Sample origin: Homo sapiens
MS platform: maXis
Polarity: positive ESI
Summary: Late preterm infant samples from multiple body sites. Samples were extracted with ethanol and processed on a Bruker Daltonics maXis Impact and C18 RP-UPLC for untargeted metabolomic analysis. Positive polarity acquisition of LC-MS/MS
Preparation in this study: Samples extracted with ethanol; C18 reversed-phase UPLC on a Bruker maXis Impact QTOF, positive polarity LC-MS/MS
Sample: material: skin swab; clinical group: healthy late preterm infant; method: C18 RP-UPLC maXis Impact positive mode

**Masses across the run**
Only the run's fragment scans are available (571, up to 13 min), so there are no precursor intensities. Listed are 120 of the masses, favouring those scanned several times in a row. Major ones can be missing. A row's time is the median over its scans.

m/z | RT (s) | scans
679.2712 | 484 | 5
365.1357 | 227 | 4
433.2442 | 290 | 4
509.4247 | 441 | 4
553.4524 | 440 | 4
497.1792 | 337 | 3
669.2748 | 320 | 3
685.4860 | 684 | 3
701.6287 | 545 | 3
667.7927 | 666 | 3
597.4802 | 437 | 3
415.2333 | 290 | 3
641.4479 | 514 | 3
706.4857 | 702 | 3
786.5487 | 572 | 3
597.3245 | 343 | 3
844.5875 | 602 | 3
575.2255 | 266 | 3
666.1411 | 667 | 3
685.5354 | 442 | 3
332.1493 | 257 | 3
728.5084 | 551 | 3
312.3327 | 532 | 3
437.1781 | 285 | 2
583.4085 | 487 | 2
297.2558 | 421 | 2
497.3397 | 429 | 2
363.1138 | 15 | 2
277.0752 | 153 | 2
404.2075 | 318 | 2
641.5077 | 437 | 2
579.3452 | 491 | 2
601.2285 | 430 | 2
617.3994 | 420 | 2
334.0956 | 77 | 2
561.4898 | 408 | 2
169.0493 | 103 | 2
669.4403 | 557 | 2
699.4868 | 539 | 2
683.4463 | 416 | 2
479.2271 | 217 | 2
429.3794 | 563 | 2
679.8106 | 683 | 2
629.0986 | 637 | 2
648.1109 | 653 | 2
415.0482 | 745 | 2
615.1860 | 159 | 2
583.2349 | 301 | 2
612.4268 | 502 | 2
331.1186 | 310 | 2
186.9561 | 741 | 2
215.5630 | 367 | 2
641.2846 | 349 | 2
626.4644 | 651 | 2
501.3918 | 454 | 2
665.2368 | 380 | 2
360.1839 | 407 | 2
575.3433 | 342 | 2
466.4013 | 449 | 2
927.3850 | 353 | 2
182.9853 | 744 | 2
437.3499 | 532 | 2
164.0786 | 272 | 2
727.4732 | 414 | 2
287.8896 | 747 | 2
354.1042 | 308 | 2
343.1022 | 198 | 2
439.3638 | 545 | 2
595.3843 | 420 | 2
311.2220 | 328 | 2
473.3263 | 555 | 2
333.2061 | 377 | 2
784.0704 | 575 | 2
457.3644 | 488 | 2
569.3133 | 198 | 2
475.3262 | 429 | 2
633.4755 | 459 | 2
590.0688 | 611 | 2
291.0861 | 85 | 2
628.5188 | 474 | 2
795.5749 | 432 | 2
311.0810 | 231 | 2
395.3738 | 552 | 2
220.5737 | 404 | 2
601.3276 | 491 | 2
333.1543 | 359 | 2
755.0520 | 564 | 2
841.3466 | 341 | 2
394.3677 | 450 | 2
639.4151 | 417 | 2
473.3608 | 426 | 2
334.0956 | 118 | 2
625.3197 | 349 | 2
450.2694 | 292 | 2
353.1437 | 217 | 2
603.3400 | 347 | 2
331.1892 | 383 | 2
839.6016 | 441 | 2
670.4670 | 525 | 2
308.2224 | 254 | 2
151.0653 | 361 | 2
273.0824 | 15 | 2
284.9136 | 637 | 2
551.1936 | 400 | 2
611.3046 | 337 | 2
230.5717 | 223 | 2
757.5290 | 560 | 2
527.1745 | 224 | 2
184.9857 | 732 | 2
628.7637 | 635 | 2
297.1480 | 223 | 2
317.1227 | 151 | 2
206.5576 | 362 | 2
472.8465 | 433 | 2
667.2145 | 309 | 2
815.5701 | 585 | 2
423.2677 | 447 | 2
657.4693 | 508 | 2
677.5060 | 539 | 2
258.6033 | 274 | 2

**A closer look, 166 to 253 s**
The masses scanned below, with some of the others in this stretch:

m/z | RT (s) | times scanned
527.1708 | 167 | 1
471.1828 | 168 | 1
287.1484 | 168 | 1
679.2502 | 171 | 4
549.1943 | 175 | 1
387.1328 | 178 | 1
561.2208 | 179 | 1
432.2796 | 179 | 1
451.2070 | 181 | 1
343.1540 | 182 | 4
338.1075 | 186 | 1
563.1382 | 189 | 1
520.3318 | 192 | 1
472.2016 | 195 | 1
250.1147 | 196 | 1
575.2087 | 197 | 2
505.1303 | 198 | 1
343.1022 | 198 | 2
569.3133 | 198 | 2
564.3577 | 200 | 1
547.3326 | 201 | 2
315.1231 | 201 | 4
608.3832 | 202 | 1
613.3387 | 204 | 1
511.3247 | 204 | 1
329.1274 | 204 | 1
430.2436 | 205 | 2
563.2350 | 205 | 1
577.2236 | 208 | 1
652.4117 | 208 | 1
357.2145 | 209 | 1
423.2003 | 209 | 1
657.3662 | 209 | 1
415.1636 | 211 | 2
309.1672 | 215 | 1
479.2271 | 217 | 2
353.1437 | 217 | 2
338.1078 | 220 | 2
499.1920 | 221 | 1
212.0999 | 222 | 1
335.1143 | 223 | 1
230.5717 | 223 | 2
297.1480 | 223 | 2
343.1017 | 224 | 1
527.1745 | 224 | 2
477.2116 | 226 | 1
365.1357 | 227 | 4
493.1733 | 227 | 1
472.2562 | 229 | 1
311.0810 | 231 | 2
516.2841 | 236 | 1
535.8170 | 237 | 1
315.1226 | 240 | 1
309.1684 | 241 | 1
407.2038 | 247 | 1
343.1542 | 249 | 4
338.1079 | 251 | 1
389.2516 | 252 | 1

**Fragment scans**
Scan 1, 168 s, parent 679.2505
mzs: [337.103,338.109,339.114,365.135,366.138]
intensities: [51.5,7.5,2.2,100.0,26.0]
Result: Tentative formulas, best first: C29H43O18+ 0.08.

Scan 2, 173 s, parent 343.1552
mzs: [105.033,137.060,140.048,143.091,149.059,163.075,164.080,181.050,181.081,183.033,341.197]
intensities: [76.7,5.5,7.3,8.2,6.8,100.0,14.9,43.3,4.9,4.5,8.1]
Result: Tentatively Di(propylene glycol) dibenzoate, CC(COCC(C)OC(=O)c1ccccc1)OC(=O)c1ccccc1 (C20H22O5, [M+H]+). Estimated probability 0.58. Class: Benzene and substituted derivatives.
Fragment ions:
105.033: C7H5O+
137.060: C8H9O2+
149.059: C9H9O2+
163.075: C10H11O2+
181.050: C9H9O4+
Possible structures for C20H22O5 [M+H]+ (probability):
Di(propylene glycol) dibenzoate, CC(COCC(C)OC(=O)c1ccccc1)OC(=O)c1ccccc1, p=0.58
2-(2-benzoyloxypropoxy)propyl benzoate, CC(COC(=O)c1ccccc1)OCC(C)OC(=O)c1ccccc1, p=0.11
3-(3-benzoyloxypropoxy)propyl benzoate, O=C(OCCCOCCCOC(=O)c1ccccc1)c1ccccc1, p=0.10
2-(1-benzoyloxypropan-2-yloxy)propyl benzoate, CC(COC(=O)c1ccccc1)OC(C)COC(=O)c1ccccc1, p=0.09
other, p=0.12

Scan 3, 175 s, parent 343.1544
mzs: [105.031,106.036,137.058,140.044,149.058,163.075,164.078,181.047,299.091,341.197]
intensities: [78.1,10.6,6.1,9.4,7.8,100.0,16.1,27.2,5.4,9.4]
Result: Composition C20H23O5+; not identified further. A better scan would help confirm this. Some main peaks are unassigned, so the spectrum may be mixed.

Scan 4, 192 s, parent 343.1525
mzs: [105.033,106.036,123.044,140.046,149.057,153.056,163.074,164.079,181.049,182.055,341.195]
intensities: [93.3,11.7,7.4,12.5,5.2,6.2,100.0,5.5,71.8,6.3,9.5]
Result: Tentatively Di(propylene glycol) dibenzoate, CC(COCC(C)OC(=O)c1ccccc1)OC(=O)c1ccccc1 (C20H22O5, [M+H]+). Estimated probability 0.58. Class: Benzene and substituted derivatives.
Fragment ions:
105.033: C7H5O+
123.044: C7H7O2+
153.056: C8H9O3+
163.074: C10H11O2+
181.049: C9H9O4+
Possible structures for C20H22O5 [M+H]+ (probability):
Di(propylene glycol) dibenzoate, CC(COCC(C)OC(=O)c1ccccc1)OC(=O)c1ccccc1, p=0.58
2-(2-benzoyloxypropoxy)propyl benzoate, CC(COC(=O)c1ccccc1)OCC(C)OC(=O)c1ccccc1, p=0.11
3-(3-benzoyloxypropoxy)propyl benzoate, O=C(OCCCOCCCOC(=O)c1ccccc1)c1ccccc1, p=0.10
2-(1-benzoyloxypropan-2-yloxy)propyl benzoate, CC(COC(=O)c1ccccc1)OC(C)COC(=O)c1ccccc1, p=0.09
other, p=0.12

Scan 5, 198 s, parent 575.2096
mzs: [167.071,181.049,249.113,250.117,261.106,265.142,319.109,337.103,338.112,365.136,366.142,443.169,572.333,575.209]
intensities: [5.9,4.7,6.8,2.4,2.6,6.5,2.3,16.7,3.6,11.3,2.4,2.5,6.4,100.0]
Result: [M+Na]+ of C27H36O12; probably Lyoniside, COc1cc(C2c3c(cc(OC)c(O)c3OC)CC(CO)C2COC2OCC(O)C(O)C2O)cc(OC)c1O or a near isomer. A better scan would help confirm this. Estimated probability 0.82.
Fragment ions:
167.071: C9H11O3+
249.113: C14H17O4+
337.103: C18H18NaO5+
365.136: C20H22NaO5+
443.169: C22H28NaO8+
575.209: precursor
Possible structures for C27H36O12 [M+Na]+ (probability):
Lyoniside, COc1cc(C2c3c(cc(OC)c(O)c3OC)CC(CO)C2COC2OCC(O)C(O)C2O)cc(OC)c1O, p=0.35
other, p=0.65

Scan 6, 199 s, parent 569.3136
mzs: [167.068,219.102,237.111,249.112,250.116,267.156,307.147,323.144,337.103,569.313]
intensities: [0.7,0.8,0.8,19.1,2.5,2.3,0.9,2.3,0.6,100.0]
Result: Likely dodecaethylene glycol, OCCOCCOCCOCCOCCOCCOCCOCCOCCOCCOCCOCCO (C24H50O13, [M+Na]+). This ion alone may not settle the call. Estimated probability 0.74.
Fragment ions:
219.102: C13H15O3+
569.313: precursor

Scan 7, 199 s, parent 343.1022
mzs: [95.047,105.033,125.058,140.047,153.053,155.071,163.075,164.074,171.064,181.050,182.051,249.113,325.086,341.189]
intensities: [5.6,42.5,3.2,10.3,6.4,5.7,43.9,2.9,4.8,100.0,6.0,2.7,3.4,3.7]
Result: Tentatively COc1cc(C(=O)OCC2OC(O)C(O)C(O)C2O)cc(OC)c1O or a related isomer (C15H20O10, [M+H-H2O]+). Estimated probability 0.53. Class: Tannins.
Fragment ions:
95.047: C6H7O+
105.033: C7H5O+
153.053: C8H9O3+
155.071: C8H11O3+
163.075: C10H11O2+
171.064: C8H11O4+
181.050: C9H9O4+

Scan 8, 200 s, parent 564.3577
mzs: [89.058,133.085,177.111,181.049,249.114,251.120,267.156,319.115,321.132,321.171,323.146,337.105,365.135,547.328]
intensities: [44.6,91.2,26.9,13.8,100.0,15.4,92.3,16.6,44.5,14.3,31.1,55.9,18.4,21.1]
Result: Appears at about the same time as scan 6, and together they fit one molecule, C24H50O13, as [M+Na]+ there and [M+NH4]+ here. Likely dodecaethylene glycol, OCCOCCOCCOCCOCCOCCOCCOCCOCCOCCOCCOCCO (C24H50O13, [M+NH4]+). Some main peaks are unassigned, so the spectrum may be mixed.

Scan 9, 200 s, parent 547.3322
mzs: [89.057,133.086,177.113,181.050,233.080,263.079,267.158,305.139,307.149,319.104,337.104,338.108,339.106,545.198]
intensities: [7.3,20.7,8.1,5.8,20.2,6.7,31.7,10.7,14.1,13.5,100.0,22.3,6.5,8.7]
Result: Comes out with scan 6, and the two masses fit one molecule, C24H50O13, as [M+Na]+ there and [M+H]+ here. So this ion is probably C24H51O13+.

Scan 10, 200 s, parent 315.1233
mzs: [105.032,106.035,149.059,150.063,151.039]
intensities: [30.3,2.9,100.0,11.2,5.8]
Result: Tentatively Diethylene glycol dibenzoate, O=C(OCCOCCOC(=O)c1ccccc1)c1ccccc1 (C18H18O5, [M+H]+). Estimated probability 0.56.
Fragment ions:
105.032: C7H5O+
149.059: C9H9O2+
151.039: C8H7O3+
Possible structures for C18H18O5 [M+H]+ (probability):
Diethylene glycol dibenzoate, O=C(OCCOCCOC(=O)c1ccccc1)c1ccccc1, p=0.56
other, p=0.44

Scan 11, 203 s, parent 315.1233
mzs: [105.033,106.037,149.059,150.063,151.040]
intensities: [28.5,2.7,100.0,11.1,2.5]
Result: Tentatively Diethylene glycol dibenzoate, O=C(OCCOCCOC(=O)c1ccccc1)c1ccccc1 (C18H18O5, [M+H]+). Estimated probability 0.56.
Fragment ions:
105.033: C7H5O+
149.059: C9H9O2+
Possible structures for C18H18O5 [M+H]+ (probability):
Diethylene glycol dibenzoate, O=C(OCCOCCOC(=O)c1ccccc1)c1ccccc1, p=0.56
other, p=0.44

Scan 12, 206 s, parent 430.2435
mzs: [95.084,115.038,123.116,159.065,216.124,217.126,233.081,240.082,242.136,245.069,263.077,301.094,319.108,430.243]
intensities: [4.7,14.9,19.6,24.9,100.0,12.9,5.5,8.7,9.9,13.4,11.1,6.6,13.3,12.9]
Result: Likely COC(=O)CCC(=O)OCCN1C(C)(C)CC(OC(=O)CCC(=O)OC)CC1(C)C (C21H35NO8, [M+H]+). A better scan would help confirm this. Estimated probability 0.73.
Fragment ions:
95.084: C7H11+
115.038: C5H7O3+ (*C(=O)CCC(=O)OC)
123.116: C9H15+
159.065: C7H11O4+ (*CCOC(=O)CCC(=O)OC)
216.124: C10H18NO4+
233.081: C13H13O4+
263.077: C10H15O8+
301.094: C13H17O8+
430.243: precursor
Possible structures for C21H35NO8 [M+H]+ (probability):
COC(=O)CCC(=O)OCCN1C(C)(C)CC(OC(=O)CCC(=O)OC)CC1(C)C, p=0.73
other, p=0.27

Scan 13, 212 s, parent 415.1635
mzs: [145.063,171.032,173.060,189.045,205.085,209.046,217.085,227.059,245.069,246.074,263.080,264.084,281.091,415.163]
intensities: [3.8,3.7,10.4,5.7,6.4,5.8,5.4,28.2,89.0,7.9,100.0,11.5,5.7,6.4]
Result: Ion formula probably C19H27O10+. Possibly formed in the source. Some main peaks are unassigned, so the spectrum may be mixed.

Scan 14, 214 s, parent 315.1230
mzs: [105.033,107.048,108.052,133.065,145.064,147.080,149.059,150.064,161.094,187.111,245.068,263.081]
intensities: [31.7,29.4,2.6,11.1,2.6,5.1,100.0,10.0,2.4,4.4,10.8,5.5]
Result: Likely Diethylene glycol dibenzoate, O=C(OCCOCCOC(=O)c1ccccc1)c1ccccc1 (C18H18O5, [M+H]+). Estimated probability 0.90. Class: Benzene and substituted derivatives.
Fragment ions:
105.033: C7H5O+ benzoyl
107.048: C7H7O+ (*C(=O)c1ccccc1)
133.065: C9H9O+
147.080: C10H11O+
149.059: C9H9O2+ (*CCOC(=O)c1ccccc1)
187.111: C13H15O+
Possible structures for C18H18O5 [M+H]+ (probability):
Diethylene glycol dibenzoate, O=C(OCCOCCOC(=O)c1ccccc1)c1ccccc1, p=0.90
other, p=0.10

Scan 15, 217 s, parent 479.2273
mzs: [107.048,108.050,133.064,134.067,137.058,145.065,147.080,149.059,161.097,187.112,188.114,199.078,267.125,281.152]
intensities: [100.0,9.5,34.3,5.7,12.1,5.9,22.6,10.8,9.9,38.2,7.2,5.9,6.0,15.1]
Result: Tentatively OCC1OC(OC(CCc2ccc(O)cc2)CC(O)CCc2ccc(O)cc2)C(O)C(O)C1O or a related isomer (C25H34O9, [M+H]+). Estimated probability 0.58.
Fragment ions:
107.048: C7H7O+
133.064: C9H9O+
137.058: C8H9O2+
145.065: C10H9O+
147.080: C10H11O+
149.059: C9H9O2+
161.097: C11H13O+
187.112: C13H15O+
199.078: C13H11O2+
267.125: C14H19O5+
281.152: C19H21O2+

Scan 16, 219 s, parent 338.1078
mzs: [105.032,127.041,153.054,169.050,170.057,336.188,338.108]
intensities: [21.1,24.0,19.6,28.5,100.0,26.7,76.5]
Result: Tentative formulas, best first: C12H20NO10+ 0.36; C16H20NO5S+ 0.10.

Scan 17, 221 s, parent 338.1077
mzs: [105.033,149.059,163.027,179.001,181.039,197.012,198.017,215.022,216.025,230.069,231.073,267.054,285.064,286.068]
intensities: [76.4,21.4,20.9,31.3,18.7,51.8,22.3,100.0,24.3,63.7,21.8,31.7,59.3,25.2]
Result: Ion formula probably C18H18NaO5+. What was isolated is the M+1 isotope of that ion.

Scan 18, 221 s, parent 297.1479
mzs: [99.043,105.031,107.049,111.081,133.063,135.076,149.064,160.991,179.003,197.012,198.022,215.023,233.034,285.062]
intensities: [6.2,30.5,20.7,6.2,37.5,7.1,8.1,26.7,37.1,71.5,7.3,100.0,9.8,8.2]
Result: Composition C19H21O3+; not identified further. A better scan would help confirm this. Some main peaks are unassigned, so the spectrum may be mixed.

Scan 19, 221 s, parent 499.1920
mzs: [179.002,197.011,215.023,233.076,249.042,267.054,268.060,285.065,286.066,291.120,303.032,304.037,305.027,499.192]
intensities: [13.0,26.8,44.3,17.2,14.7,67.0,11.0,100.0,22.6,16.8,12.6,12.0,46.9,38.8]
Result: Ion formula probably C25H32NaO9+. This ion alone may not settle the call. Some main peaks are unassigned, so the spectrum may be mixed.

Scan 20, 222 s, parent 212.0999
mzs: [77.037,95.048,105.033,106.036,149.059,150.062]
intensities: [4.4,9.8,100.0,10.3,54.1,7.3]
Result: Likely 2-(2-Hydroxyethoxy)ethyl benzoate, O=C(OCCOCCO)c1ccccc1 (C11H14O4, [M+H]+). Estimated probability 0.71. Class: Benzene and substituted derivatives. What was isolated is the M+1 isotope of that ion.

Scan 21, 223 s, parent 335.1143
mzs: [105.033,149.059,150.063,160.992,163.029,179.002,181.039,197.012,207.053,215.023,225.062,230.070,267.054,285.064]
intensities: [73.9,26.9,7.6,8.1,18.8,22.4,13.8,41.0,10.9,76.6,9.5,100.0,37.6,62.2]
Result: Likely metal adduct ion. Estimated probability 0.66.

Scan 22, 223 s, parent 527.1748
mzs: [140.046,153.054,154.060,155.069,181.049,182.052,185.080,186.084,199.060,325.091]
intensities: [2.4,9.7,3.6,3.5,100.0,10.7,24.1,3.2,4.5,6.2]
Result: Tentatively COc1cc(C(=O)OCC2OC(Oc3cc(OC)c(OC)c(OC)c3)C(O)C(O)C2O)cc(OC)c1O or a related isomer (C24H30O13, [M+H]+). Estimated probability 0.53. Class: Tannins.
Fragment ions:
153.054: C8H9O3+
181.049: C9H9O4+
185.080: C9H13O4+
199.060: C9H11O5+
325.091: C15H17O8+
Possible structures for C24H30O13 [M+H]+ (probability):
COc1cc(C(=O)OCC2OC(Oc3cc(OC)c(OC)c(OC)c3)C(O)C(O)C2O)cc(OC)c1O, p=0.12
COc1cc(OC)c(OC2OC(COC(=O)c3cc(OC)c(O)c(OC)c3)C(O)C(O)C2O)c(OC)c1 (in silico), p=0.04
other, p=0.84

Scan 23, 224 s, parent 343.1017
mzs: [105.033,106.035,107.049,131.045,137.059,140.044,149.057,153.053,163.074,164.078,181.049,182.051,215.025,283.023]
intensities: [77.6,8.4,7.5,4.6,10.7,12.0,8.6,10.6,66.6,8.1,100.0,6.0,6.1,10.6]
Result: Tentatively COc1cc(C(=O)OCC2OC(O)C(O)C(O)C2O)cc(OC)c1O or a related isomer (C15H20O10, [M+H-H2O]+). A better scan would help confirm this. Estimated probability 0.50.
Fragment ions:
105.033: C7H5O+
107.049: C7H7O+
137.059: C8H9O2+
153.053: C8H9O3+
163.074: C10H11O2+
181.049: C9H9O4+
Possible structures for C15H20O10 [M+H-H2O]+ (probability):
COc1cc(C(=O)OCC2OC(O)C(O)C(O)C2O)cc(OC)c1O, p=0.24
Benzoic acid + 1O, 2MeO, O-Hex, COc1cc(C(=O)OC2OC(CO)C(O)C(O)C2O)cc(OC)c1O, p=0.07
COc1cc(C(=O)OC2C(O)OC(CO)C(O)C2O)cc(OC)c1O, p=0.04
COc1cc(C(=O)OC2C(O)C(O)OC(CO)C2O)cc(OC)c1O (in silico), p=0.03
other, p=0.62

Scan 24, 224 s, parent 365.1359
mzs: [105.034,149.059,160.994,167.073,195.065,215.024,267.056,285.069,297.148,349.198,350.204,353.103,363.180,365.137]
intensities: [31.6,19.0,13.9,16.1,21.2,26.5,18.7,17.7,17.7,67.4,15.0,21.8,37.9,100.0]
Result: Ion formula probably C20H22NaO5+. A better scan would help confirm this.

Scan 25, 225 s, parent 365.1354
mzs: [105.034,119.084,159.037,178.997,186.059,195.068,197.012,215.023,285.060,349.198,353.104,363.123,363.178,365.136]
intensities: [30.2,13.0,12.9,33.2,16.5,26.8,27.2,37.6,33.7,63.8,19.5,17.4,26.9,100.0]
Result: Ion formula probably C20H22NaO5+. A better scan would help confirm this.

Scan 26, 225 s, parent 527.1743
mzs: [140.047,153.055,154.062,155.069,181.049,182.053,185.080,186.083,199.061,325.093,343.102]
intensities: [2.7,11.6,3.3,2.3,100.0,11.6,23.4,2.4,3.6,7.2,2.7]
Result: Tentatively COc1cc(C(=O)OCC2OC(Oc3cc(OC)c(OC)c(OC)c3)C(O)C(O)C2O)cc(OC)c1O or a related isomer (C24H30O13, [M+H]+). Estimated probability 0.53. Class: Tannins.
Fragment ions:
153.055: C8H9O3+
181.049: C9H9O4+
185.080: C9H13O4+
325.093: C15H17O8+
Possible structures for C24H30O13 [M+H]+ (probability):
COc1cc(C(=O)OCC2OC(Oc3cc(OC)c(OC)c(OC)c3)C(O)C(O)C2O)cc(OC)c1O, p=0.12
COc1cc(OC)c(OC2OC(COC(=O)c3cc(OC)c(O)c(OC)c3)C(O)C(O)C2O)c(OC)c1 (in silico), p=0.04
other, p=0.84

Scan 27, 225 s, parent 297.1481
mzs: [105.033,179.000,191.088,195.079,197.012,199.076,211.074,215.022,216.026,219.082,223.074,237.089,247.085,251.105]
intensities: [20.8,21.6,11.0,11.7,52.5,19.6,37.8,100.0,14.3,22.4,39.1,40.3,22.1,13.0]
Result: Likely formula C19H20O3 ([M+H]+, ion C19H21O3+). Estimated probability 0.90.
Fragment ions:
105.033: C7H5O+
191.088: C15H11+
195.079: C14H11O+
199.076: C13H11O2+ (loss of C6H10O)
211.074: C14H11O2+ (loss of C5H10O)
219.082: C16H11O+
223.074: C15H11O2+ (loss of C4H10O)
237.089: C16H13O2+ (loss of C3H8O)
251.105: C17H15O2+ (loss of C2H6O)
Possible structures (probability):
acerogenin E, O=C1CCCCc2ccc(O)c(c2)-c2cc(ccc2O)CC1 as [M+H]+, p=0.09
Oc1ccc2cc1-c1cc(ccc1O)CCC(O)CC(O)CC2 as [M+H-H2O]+, p=0.04
other, p=0.87

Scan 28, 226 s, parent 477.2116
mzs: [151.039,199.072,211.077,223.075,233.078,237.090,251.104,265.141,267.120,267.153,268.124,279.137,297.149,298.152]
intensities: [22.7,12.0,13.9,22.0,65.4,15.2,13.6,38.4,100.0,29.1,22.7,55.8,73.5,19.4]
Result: Likely formula C25H32O9 ([M+H]+, ion C25H33O9+). Some main peaks are unassigned, so the spectrum may be mixed.

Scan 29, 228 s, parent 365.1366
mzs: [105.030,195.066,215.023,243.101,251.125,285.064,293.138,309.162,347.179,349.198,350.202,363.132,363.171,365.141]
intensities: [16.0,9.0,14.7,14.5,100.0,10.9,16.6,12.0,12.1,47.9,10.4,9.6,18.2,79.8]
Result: Ion formula probably C20H22NaO5+. A better scan would help confirm this.

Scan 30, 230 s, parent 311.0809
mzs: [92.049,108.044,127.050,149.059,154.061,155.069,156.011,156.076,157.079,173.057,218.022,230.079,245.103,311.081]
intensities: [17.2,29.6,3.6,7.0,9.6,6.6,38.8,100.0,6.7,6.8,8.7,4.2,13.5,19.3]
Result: Likely Sulfadimethoxine, COc1cc(NS(=O)(=O)c2ccc(N)cc2)nc(OC)n1 (C12H14N4O4S, [M+H]+). Estimated probability 0.79. Class: Benzene and substituted derivatives.
Fragment ions:
92.049: C6H6N+ (*c1ccc(N)cc1)
108.044: C6H6NO+
154.061: C6H8N3O2+ (*Nc1cc(OC)nc(OC)n1)
156.011: C6H6NO2S+ (*S(=O)(=O)c1ccc(N)cc1)
156.076: C6H10N3O2+ (*Nc1cc(OC)nc(OC)n1)
173.057: C6H9N2O4+
245.103: C12H13N4O2+ (loss of H2O2S)
311.081: precursor
Possible structures for C12H14N4O4S [M+H]+ (probability):
Sulfadimethoxine, COc1cc(NS(=O)(=O)c2ccc(N)cc2)nc(OC)n1, p=0.79
sulphamoprine, COc1cc(OC)nc(NS(=O)(=O)c2ccc(N)cc2)n1, p=0.09
Sulfadoxine, COc1ncnc(NS(=O)(=O)c2ccc(N)cc2)c1OC, p=0.05
other, p=0.07

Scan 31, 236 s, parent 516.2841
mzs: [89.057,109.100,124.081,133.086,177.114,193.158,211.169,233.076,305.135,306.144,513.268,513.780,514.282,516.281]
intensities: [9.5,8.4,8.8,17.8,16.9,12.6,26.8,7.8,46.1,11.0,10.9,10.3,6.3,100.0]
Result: Ion formula probably C26H44NO7S+. What was isolated is the M+2 isotope of that ion. Estimated probability 0.51.

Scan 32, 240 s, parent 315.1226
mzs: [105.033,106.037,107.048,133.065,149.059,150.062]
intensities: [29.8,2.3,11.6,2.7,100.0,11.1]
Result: Tentatively Diethylene glycol dibenzoate, O=C(OCCOCCOC(=O)c1ccccc1)c1ccccc1 (C18H18O5, [M+H]+). Estimated probability 0.56.
Fragment ions:
105.033: C7H5O+
107.048: C7H7O+
149.059: C9H9O2+
Possible structures for C18H18O5 [M+H]+ (probability):
Diethylene glycol dibenzoate, O=C(OCCOCCOC(=O)c1ccccc1)c1ccccc1, p=0.56
other, p=0.44

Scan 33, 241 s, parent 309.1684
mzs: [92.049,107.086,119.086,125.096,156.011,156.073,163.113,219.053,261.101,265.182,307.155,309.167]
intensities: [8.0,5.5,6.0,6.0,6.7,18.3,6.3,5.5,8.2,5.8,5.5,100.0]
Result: Ion formula probably C17H25O5+. A better scan would help confirm this.

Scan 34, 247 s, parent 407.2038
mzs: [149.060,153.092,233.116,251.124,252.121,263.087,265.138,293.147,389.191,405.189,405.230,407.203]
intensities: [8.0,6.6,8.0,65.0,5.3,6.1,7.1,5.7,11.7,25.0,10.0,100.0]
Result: Ion formula probably C20H32NaO7+. Estimated probability 0.69.
Fragment ions:
149.060: C9H9O2+
153.092: C9H13O2+
251.124: C12H20NaO4+
263.087: C12H16NaO5+
389.191: C20H30NaO6+ (loss of H2O)
407.203: precursor

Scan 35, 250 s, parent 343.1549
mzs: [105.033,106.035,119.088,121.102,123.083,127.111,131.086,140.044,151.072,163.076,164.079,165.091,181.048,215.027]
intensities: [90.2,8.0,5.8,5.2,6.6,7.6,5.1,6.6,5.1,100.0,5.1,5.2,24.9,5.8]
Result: Tentatively Di(propylene glycol) dibenzoate, CC(COCC(C)OC(=O)c1ccccc1)OC(=O)c1ccccc1 (C20H22O5, [M+H]+). Estimated probability 0.58. Class: Benzene and substituted derivatives.
Fragment ions:
105.033: C7H5O+
121.102: C9H13+
127.111: C8H15O+
131.086: C10H11+
163.076: C10H11O2+
165.091: C10H13O2+
181.048: C9H9O4+
Possible structures for C20H22O5 [M+H]+ (probability):
Di(propylene glycol) dibenzoate, CC(COCC(C)OC(=O)c1ccccc1)OC(=O)c1ccccc1, p=0.58
2-(2-benzoyloxypropoxy)propyl benzoate, CC(COC(=O)c1ccccc1)OCC(C)OC(=O)c1ccccc1, p=0.11
3-(3-benzoyloxypropoxy)propyl benzoate, O=C(OCCCOCCCOC(=O)c1ccccc1)c1ccccc1, p=0.10
2-(1-benzoyloxypropan-2-yloxy)propyl benzoate, CC(COC(=O)c1ccccc1)OC(C)COC(=O)c1ccccc1, p=0.09
other, p=0.12

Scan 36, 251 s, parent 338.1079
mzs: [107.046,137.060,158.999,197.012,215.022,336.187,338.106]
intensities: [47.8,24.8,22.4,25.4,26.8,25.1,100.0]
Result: Ion formula probably C18H18NaO5+. What was isolated is the M+1 isotope of that ion.

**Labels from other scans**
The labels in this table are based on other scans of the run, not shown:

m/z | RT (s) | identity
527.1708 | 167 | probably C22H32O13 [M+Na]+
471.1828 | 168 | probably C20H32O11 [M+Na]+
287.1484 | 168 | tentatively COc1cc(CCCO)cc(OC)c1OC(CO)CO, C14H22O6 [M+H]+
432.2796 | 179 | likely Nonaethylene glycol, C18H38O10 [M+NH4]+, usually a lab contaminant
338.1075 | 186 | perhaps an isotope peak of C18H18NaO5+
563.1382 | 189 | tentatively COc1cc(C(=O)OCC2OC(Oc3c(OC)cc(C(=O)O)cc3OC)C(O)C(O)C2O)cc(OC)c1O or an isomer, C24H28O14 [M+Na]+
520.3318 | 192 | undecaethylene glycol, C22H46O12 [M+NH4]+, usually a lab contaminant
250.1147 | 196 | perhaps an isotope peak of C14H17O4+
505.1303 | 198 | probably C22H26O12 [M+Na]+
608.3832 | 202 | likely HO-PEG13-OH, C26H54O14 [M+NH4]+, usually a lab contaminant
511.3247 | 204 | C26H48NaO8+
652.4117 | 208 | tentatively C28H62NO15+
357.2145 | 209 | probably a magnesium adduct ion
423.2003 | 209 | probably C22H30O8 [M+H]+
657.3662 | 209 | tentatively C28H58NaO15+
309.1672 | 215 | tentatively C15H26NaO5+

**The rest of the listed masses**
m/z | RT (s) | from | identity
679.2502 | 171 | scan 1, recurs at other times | not assigned (perhaps background, or a peak's tail)
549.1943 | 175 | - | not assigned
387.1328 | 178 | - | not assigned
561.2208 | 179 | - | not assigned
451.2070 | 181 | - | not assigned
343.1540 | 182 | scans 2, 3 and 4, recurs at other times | tentatively Di(propylene glycol) dibenzoate, C20H22O5 [M+H]+, usually a lab contaminant (perhaps background, or a peak's tail)
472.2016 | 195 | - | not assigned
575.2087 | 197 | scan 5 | likely Lyoniside or an isomer, C27H36O12 [M+Na]+
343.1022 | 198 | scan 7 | tentatively COc1cc(C(=O)OCC2OC(O)C(O)C(O)C2O)cc(OC)c1O or an isomer, C15H20O10 [M+H-H2O]+
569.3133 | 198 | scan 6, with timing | probably [M+Na]+ of the molecule that gives 564.3577 (likely dodecaethylene glycol), usually a lab contaminant
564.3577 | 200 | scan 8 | likely dodecaethylene glycol, C24H50O13 [M+NH4]+ (the spectrum may be mixed), usually a lab contaminant
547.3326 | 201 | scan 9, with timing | probably [M+H]+ of the molecule that gives 564.3577 (likely dodecaethylene glycol), usually a lab contaminant
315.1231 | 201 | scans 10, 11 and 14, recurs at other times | likely Diethylene glycol dibenzoate, C18H18O5 [M+H]+, usually a lab contaminant (perhaps background, or a peak's tail)
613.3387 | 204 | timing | probably [M+Na]+ of the molecule that gives 608.3832 (likely HO-PEG13-OH), usually a lab contaminant
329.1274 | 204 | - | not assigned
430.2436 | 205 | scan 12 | likely COC(=O)CCC(=O)OCCN1C(C)(C)CC(OC(=O)CCC(=O)OC)CC1(C)C, C21H35NO8 [M+H]+, usually a lab contaminant
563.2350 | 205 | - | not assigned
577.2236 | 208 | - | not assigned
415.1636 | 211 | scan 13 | tentatively C19H27O10+ (the spectrum may be mixed)
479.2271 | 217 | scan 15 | tentatively OCC1OC(OC(CCc2ccc(O)cc2)CC(O)CCc2ccc(O)cc2)C(O)C(O)C1O or an isomer, C25H34O9 [M+H]+
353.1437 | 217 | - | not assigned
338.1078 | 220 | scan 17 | perhaps an isotope peak of C18H18NaO5+
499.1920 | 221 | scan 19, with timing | probably [M+Na]+ of the molecule that gives 477.2116 (C25H32O9)
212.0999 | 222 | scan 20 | perhaps an isotope peak of C11H15O4+
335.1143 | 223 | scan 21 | probably a metal adduct ion
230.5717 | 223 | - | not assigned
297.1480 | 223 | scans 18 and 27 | probably C19H20O3 [M+H]+
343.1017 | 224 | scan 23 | tentatively COc1cc(C(=O)OCC2OC(O)C(O)C(O)C2O)cc(OC)c1O or an isomer, C15H20O10 [M+H-H2O]+
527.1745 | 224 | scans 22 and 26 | tentatively COc1cc(C(=O)OCC2OC(Oc3cc(OC)c(OC)c(OC)c3)C(O)C(O)C2O)cc(OC)c1O or an isomer, C24H30O13 [M+H]+
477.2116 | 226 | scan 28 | probably C25H32O9 [M+H]+ (the spectrum may be mixed)
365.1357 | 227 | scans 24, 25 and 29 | tentatively C20H22NaO5+
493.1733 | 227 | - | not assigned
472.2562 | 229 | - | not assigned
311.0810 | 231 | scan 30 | likely Sulfadimethoxine, C12H14N4O4S [M+H]+, often an added standard
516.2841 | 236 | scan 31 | perhaps an isotope peak of C26H44NO7S+
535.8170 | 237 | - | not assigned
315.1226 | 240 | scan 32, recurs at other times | tentatively Diethylene glycol dibenzoate, C18H18O5 [M+H]+, usually a lab contaminant (perhaps background, or a peak's tail)
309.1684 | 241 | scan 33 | tentatively C17H25O5+
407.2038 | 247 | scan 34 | tentatively C20H32NaO7+
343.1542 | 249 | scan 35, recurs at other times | tentatively Di(propylene glycol) dibenzoate, C20H22O5 [M+H]+, usually a lab contaminant (perhaps background, or a peak's tail)
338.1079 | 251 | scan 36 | perhaps an isotope peak of C18H18NaO5+
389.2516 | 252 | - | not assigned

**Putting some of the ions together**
- At 200 s, 3 masses probably come from one molecule, likely dodecaethylene glycol (C24H50O13), usually a lab contaminant: 564.3577 [M+NH4]+, 547.3326 [M+H]+ and 569.3133 [M+Na]+.
- At 202 s, 2 masses probably come from one molecule, likely HO-PEG13-OH (C26H54O14), usually a lab contaminant: 608.3832 [M+NH4]+ and 613.3387 [M+Na]+.
- At 226 s, 2 masses probably come from one molecule, C25H32O9: 477.2116 [M+H]+ and 499.1920 [M+Na]+.